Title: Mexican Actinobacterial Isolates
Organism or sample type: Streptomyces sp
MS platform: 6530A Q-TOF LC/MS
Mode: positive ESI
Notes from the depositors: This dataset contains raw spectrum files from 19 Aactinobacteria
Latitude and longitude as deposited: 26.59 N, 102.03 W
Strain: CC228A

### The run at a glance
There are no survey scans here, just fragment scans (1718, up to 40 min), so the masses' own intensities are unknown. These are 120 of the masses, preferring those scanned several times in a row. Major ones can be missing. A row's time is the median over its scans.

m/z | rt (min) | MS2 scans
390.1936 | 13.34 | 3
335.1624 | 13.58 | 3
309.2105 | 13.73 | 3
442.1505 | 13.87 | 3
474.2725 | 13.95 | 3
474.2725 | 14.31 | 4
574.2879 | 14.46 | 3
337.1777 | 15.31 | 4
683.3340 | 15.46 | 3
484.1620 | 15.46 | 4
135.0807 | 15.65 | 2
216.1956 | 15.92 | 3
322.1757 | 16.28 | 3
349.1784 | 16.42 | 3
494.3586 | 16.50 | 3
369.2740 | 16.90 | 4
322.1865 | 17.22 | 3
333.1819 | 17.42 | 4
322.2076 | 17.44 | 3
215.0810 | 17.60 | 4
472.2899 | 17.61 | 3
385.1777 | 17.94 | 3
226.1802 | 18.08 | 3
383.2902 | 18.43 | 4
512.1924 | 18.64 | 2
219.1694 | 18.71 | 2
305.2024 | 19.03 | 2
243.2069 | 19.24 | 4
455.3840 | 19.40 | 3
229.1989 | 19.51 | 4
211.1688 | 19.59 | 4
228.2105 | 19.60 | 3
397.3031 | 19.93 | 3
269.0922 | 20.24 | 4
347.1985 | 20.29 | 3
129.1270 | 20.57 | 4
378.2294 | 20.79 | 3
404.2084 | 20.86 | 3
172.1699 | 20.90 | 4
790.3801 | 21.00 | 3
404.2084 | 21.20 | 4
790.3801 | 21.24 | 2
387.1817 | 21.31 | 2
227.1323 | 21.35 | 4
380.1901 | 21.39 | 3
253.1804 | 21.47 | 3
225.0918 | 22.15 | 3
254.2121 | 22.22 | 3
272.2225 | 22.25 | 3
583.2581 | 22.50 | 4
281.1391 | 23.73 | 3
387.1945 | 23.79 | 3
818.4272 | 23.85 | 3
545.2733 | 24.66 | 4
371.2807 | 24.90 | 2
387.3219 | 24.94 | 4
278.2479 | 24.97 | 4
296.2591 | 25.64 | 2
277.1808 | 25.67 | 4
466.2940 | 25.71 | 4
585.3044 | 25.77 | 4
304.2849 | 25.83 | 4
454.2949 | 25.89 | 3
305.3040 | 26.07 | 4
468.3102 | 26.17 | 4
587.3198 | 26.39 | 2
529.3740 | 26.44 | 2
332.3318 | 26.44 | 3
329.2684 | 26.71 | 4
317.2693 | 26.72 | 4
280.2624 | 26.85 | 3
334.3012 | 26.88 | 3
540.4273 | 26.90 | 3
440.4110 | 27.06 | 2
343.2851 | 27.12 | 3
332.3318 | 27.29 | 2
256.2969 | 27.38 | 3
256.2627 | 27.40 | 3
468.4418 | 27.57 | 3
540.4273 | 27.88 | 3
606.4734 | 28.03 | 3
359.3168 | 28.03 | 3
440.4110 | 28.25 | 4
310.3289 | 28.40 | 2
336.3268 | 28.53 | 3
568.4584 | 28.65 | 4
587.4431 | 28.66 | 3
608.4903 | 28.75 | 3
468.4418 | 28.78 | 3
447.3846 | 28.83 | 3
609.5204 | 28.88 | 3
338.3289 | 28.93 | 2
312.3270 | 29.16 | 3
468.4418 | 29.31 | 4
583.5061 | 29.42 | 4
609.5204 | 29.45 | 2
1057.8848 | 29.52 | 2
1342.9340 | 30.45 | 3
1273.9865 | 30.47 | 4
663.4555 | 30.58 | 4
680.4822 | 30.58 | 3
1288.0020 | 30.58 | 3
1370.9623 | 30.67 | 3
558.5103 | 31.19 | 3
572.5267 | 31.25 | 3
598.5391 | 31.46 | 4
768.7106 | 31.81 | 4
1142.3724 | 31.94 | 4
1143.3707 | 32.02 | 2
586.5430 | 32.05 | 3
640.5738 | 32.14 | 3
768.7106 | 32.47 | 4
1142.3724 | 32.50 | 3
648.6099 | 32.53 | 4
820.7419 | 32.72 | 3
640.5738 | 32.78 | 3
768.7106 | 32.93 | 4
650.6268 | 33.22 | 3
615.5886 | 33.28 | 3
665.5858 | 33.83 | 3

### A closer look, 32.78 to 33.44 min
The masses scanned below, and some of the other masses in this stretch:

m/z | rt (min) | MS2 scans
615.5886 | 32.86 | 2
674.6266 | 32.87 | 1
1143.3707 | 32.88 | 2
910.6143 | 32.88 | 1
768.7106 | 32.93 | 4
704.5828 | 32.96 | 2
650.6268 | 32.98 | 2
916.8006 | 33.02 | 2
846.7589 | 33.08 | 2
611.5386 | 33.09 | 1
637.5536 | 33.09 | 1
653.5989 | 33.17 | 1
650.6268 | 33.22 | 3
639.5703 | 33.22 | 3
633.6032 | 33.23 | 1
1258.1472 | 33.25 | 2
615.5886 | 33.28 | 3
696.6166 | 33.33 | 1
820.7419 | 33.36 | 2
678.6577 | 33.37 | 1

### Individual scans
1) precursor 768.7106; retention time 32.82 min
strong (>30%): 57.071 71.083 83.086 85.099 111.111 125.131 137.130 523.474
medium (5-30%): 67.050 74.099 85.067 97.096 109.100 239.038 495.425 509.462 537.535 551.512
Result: Ion formula probably C47H94NO6+. Confidence 0.85. Likely class: Glycerolipids.
Peaks: 57.071 = C4H9+; 83.086 = C6H11+; 85.067 = C5H9O+; 109.100 = C8H13+; 125.131 = C9H17+; 509.462 = C32H61O4+; 523.474 = C33H63O4+

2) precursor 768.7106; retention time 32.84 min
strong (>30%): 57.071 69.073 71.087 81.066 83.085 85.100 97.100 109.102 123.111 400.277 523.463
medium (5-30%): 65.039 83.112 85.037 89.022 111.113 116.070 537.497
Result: Ion formula probably C47H94NO6+. Confidence 0.85. Likely class: Glycerolipids.
Peaks: 57.071 = C4H9+; 65.039 = C5H5+; 71.087 = C5H11+; 83.085 = C6H11+; 85.100 = C6H13+; 89.022 = C3H5O3+; 97.100 = C7H13+; 109.102 = C8H13+

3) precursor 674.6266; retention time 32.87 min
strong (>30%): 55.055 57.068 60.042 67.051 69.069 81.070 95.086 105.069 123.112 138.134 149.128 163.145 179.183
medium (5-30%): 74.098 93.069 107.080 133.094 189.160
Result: Small ions: 95.086 C7H11+, 74.098 C4H12N+, 69.069 C5H9+, 57.068 C4H9+, 55.055 C4H7+.

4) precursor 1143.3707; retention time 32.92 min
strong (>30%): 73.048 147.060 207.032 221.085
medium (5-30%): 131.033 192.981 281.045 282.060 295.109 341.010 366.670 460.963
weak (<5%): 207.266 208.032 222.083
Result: Likely siloxane background ion. Confidence 0.95.

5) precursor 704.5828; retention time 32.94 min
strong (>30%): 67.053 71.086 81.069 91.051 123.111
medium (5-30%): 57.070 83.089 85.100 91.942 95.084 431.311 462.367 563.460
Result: Small ions: 85.100 C6H13+, 71.086 C5H11+, 57.070 C4H9+.

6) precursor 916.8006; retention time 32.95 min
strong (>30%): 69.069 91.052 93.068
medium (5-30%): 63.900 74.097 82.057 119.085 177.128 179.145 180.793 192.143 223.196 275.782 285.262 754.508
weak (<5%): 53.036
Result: Small ions: 74.097 C4H12N+, 69.069 C5H9+.

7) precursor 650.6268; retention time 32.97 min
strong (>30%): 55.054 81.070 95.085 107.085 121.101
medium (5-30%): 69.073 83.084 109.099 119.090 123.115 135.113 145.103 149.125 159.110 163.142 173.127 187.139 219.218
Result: Small ions: 83.084 C6H11+, 55.054 C4H7+.

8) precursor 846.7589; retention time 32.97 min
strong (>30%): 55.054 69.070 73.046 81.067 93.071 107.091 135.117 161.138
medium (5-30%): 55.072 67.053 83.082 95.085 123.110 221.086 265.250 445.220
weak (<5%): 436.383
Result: Composition C53H100NO6+; not identified further. Some main peaks are unassigned, so the spectrum may be mixed.

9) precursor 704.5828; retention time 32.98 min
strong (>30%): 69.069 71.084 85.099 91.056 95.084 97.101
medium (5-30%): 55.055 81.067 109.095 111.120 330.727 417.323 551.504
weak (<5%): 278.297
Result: Small ions: 97.101 C7H13+, 71.084 C5H11+, 69.069 C5H9+, 55.055 C4H7+.

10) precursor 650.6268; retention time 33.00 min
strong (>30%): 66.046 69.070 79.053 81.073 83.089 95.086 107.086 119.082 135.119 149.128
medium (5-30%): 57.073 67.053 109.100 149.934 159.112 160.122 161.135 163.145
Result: Small ions: 95.086 C7H11+, 69.070 C5H9+.

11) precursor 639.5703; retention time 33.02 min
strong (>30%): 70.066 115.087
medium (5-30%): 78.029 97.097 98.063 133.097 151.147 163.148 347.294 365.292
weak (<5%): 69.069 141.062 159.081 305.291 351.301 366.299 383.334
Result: Likely formula C38H74N2O5 ([M+H]+, ion C38H75N2O5+). This scan alone may not settle the call. Confidence 0.80.
Chance of each structure for C38H74N2O5 [M+H]+: CCCCCCCCCCCCCCCC(=O)OC(CCCCCCCCCCCCCC)CC(=O)NC(CCCN)C(=O)O: 0.10; CCCCCCCCCCCCCC(=O)OC(CCCCCCCCCC)CCCCCCCC(=O)NC(CCCN)C(=O)O: 0.05; CCCCCCCCCCCCCCC(=O)OC(CCCCCCCCC)CCCCCCCC(=O)NC(CCCN)C(=O)O: 0.04; 5-amino-2-(9-tridecanoyloxyicosanoylamino)pentanoic acid, CCCCCCCCCCCCC(=O)OC(CCCCCCCCCCC)CCCCCCCC(=O)NC(CCCN)C(=O)O: 0.03; not listed: 0.78
Peaks: 70.066 = C4H8N+; 115.087 = C5H11N2O+; 133.097 = C5H13N2O2+; 151.147 = C11H19+; 163.148 = C12H19+

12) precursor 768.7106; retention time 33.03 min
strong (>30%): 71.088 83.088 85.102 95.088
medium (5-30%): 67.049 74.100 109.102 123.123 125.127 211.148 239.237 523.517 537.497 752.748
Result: Ion formula probably C47H94NO6+. Some main peaks are unassigned, so the spectrum may be mixed.

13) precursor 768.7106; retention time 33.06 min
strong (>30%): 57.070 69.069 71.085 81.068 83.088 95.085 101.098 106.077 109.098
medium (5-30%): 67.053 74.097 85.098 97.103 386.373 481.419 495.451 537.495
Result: Ion formula probably C47H94NO6+.
Peaks: 57.070 = C4H9+; 67.053 = C5H7+; 69.069 = C5H9+; 71.085 = C5H11+; 95.085 = C7H11+; 97.103 = C7H13+; 101.098 = C6H13O+

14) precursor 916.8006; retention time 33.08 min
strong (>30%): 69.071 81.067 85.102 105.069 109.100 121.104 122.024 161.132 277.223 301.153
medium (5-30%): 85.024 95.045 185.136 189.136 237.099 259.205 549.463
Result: Small ions: 85.102 C6H13+, 69.071 C5H9+.

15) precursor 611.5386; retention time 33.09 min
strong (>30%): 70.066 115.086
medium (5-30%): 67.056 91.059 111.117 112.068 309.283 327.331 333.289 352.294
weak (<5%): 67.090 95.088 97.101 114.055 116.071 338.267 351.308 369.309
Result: Ion formula probably C36H71N2O5+. Confidence 0.69.
Peaks: 67.056 = C5H7+; 70.066 = C4H8N+; 111.117 = C8H15+; 115.086 = C5H11N2O+; 333.289 = C21H37N2O+

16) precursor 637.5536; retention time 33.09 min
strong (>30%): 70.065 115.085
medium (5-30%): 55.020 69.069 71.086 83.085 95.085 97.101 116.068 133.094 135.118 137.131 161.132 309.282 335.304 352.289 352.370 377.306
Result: Likely formula C38H72N2O5 ([M+H]+, ion C38H73N2O5+). Confidence 0.93. Likely class: Carboxylic acids and derivatives.
Peaks: 55.020 = C3H3O+; 69.069 = C5H9+; 70.065 = C4H8N+; 71.086 = C5H11+; 83.085 = C6H11+; 95.085 = C7H11+; 97.101 = C7H13+; 115.085 = C5H11N2O+; 135.118 = C10H15+; 137.131 = C10H17+; 161.132 = C12H17+; 309.282 = C20H37O2+; 335.304 = C21H39N2O+; 352.289 = C21H38NO3+; 377.306 = C24H41O3+

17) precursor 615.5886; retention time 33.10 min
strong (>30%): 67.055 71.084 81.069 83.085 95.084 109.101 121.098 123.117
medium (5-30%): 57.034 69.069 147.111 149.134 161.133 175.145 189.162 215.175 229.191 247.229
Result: Small ions: 149.134 C11H17+, 147.111 C6H15N2O2+, 123.117 C9H15+, 83.085 C6H11+, 71.084 C5H11+, 69.069 C5H9+, 67.055 C5H7+, 57.034 C3H5O+.

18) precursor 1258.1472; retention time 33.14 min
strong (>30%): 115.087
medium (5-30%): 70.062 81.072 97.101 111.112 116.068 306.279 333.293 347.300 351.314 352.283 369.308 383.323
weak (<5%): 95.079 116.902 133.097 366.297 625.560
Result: Small ions: 115.087 C5H11N2O+, 97.101 C7H13+, 81.072 C6H9+.

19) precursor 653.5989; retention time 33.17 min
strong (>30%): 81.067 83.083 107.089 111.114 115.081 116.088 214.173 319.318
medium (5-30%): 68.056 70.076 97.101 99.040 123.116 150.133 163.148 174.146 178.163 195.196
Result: Small ions: 97.101 C7H13+.

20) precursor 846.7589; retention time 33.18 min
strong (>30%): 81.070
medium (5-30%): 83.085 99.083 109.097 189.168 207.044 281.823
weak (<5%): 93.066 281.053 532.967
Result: Likely formula C53H96O6 ([M+NH4]+, ion C53H100NO6+). Confidence 0.82. Likely class: Glycerolipids.
Peaks: 81.070 = C6H9+; 83.085 = C6H11+

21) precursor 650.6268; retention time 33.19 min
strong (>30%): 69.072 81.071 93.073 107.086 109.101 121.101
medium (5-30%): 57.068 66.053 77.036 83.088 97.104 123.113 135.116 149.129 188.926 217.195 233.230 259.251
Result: Small ions: 81.071 C6H9+, 69.072 C5H9+, 57.068 C4H9+.

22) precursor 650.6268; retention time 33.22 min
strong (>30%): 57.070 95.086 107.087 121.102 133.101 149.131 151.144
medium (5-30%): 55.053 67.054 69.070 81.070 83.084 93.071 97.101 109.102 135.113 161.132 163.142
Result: Small ions: 121.102 C9H13+, 109.102 C8H13+, 107.087 C8H11+, 97.101 C7H13+, 95.086 C7H11+, 93.071 C7H9+, 83.084 C6H11+, 69.070 C5H9+, 57.070 C4H9+, 55.053 C4H7+.

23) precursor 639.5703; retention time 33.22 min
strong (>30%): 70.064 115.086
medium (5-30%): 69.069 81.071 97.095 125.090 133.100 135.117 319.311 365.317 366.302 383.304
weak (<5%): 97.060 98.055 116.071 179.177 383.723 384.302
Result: Likely formula C38H74N2O5 ([M+H]+, ion C38H75N2O5+). Confidence 0.93. Likely class: Carboxylic acids and derivatives.
Chance of each structure for C38H74N2O5 [M+H]+: CCCCCCCCCCCCCCCC(=O)OC(CCCCCCCCCCCCCC)CC(=O)NC(CCCN)C(=O)O: 0.14; CCCCCCCCCCCCCC(=O)OC(CCCCCCCCCC)CCCCCCCC(=O)NC(CCCN)C(=O)O: 0.06; CCCCCCCCCCCCCCC(=O)OC(CCCCCCCCC)CCCCCCCC(=O)NC(CCCN)C(=O)O: 0.05; 5-amino-2-(9-tridecanoyloxyicosanoylamino)pentanoic acid, CCCCCCCCCCCCC(=O)OC(CCCCCCCCCCC)CCCCCCCC(=O)NC(CCCN)C(=O)O: 0.04; not listed: 0.71
Peaks: 69.069 = C5H9+; 70.064 = C4H8N+; 81.071 = C6H9+; 115.086 = C5H11N2O+; 133.100 = C10H13+; 135.117 = C10H15+; 319.311 = C21H39N2+; 365.317 = C22H41N2O2+; 366.302 = C22H40NO3+

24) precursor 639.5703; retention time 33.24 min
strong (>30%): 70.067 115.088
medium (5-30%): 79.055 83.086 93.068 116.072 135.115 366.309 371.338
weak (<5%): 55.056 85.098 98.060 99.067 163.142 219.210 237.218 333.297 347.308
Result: [M+H]+ of C38H74N2O5; a weak lead is 5-amino-2-(7-henicosanoyloxydodecanoylamino)pentanoic acid, CCCCCCCCCCCCCCCCCCCCC(=O)OC(CCCCC)CCCCCC(=O)NC(CCCN)C(=O)O or something close to it. Confidence 0.52. Likely class: Carboxylic acids and derivatives.
Peaks: 70.067 = C4H8N+; 79.055 = C6H7+; 83.086 = C6H11+; 93.068 = C7H9+; 115.088 = C5H11N2O+; 116.072 = C5H10NO2+

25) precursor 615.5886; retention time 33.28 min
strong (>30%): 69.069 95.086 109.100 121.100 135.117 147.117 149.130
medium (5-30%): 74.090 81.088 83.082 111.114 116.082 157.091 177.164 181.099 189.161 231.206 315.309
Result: Small ions: 135.117 C10H15+, 69.069 C5H9+.

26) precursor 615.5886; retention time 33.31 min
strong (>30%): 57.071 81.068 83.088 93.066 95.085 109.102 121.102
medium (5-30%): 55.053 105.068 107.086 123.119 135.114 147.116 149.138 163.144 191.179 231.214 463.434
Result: Ion formula probably C45H75+. Confidence 0.52.
Peaks: 55.053 = C4H7+; 57.071 = C4H9+; 95.085 = C7H11+; 107.086 = C8H11+; 109.102 = C8H13+; 121.102 = C9H13+; 147.116 = C11H15+; 191.179 = C14H23+; 463.434 = C34H55+

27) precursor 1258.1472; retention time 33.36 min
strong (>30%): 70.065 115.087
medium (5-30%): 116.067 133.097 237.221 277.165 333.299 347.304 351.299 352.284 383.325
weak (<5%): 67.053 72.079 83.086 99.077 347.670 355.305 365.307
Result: Small ions: 115.087 C5H11N2O+, 70.065 C4H8N+.

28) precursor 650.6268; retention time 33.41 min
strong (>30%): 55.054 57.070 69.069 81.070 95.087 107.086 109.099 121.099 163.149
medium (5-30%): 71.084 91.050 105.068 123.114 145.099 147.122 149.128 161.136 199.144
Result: Small ions: 107.086 C8H11+, 95.087 C7H11+, 71.084 C5H11+, 69.069 C5H9+, 57.070 C4H9+, 55.054 C4H7+.

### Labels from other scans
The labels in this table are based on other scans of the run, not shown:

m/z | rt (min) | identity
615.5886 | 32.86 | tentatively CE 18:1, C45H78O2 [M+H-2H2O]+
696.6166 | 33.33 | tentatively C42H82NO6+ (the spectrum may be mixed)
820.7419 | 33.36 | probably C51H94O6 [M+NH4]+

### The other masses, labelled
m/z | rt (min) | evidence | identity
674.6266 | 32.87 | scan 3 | unknown
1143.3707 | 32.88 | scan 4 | probably a siloxane background ion
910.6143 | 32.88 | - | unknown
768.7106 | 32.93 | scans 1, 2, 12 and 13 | tentatively C47H94NO6+
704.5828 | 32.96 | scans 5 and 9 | unknown
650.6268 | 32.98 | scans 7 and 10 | unknown
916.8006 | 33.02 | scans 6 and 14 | unknown
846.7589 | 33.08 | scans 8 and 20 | probably C53H96O6 [M+NH4]+
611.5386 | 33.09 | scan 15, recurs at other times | tentatively C36H71N2O5+ (perhaps background, or a peak's tail)
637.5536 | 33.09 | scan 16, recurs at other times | probably C38H72N2O5 [M+H]+ (perhaps background, or a peak's tail)
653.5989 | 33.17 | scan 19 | unknown
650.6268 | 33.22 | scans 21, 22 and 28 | unknown
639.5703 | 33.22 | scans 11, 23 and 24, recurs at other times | tentatively 5-amino-2-(7-henicosanoyloxydodecanoylamino)pentanoic acid or an isomer, C38H74N2O5 [M+H]+ (perhaps background, or a peak's tail)
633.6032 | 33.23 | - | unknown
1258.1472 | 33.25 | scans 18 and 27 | unknown
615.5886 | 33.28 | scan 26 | tentatively C45H75+
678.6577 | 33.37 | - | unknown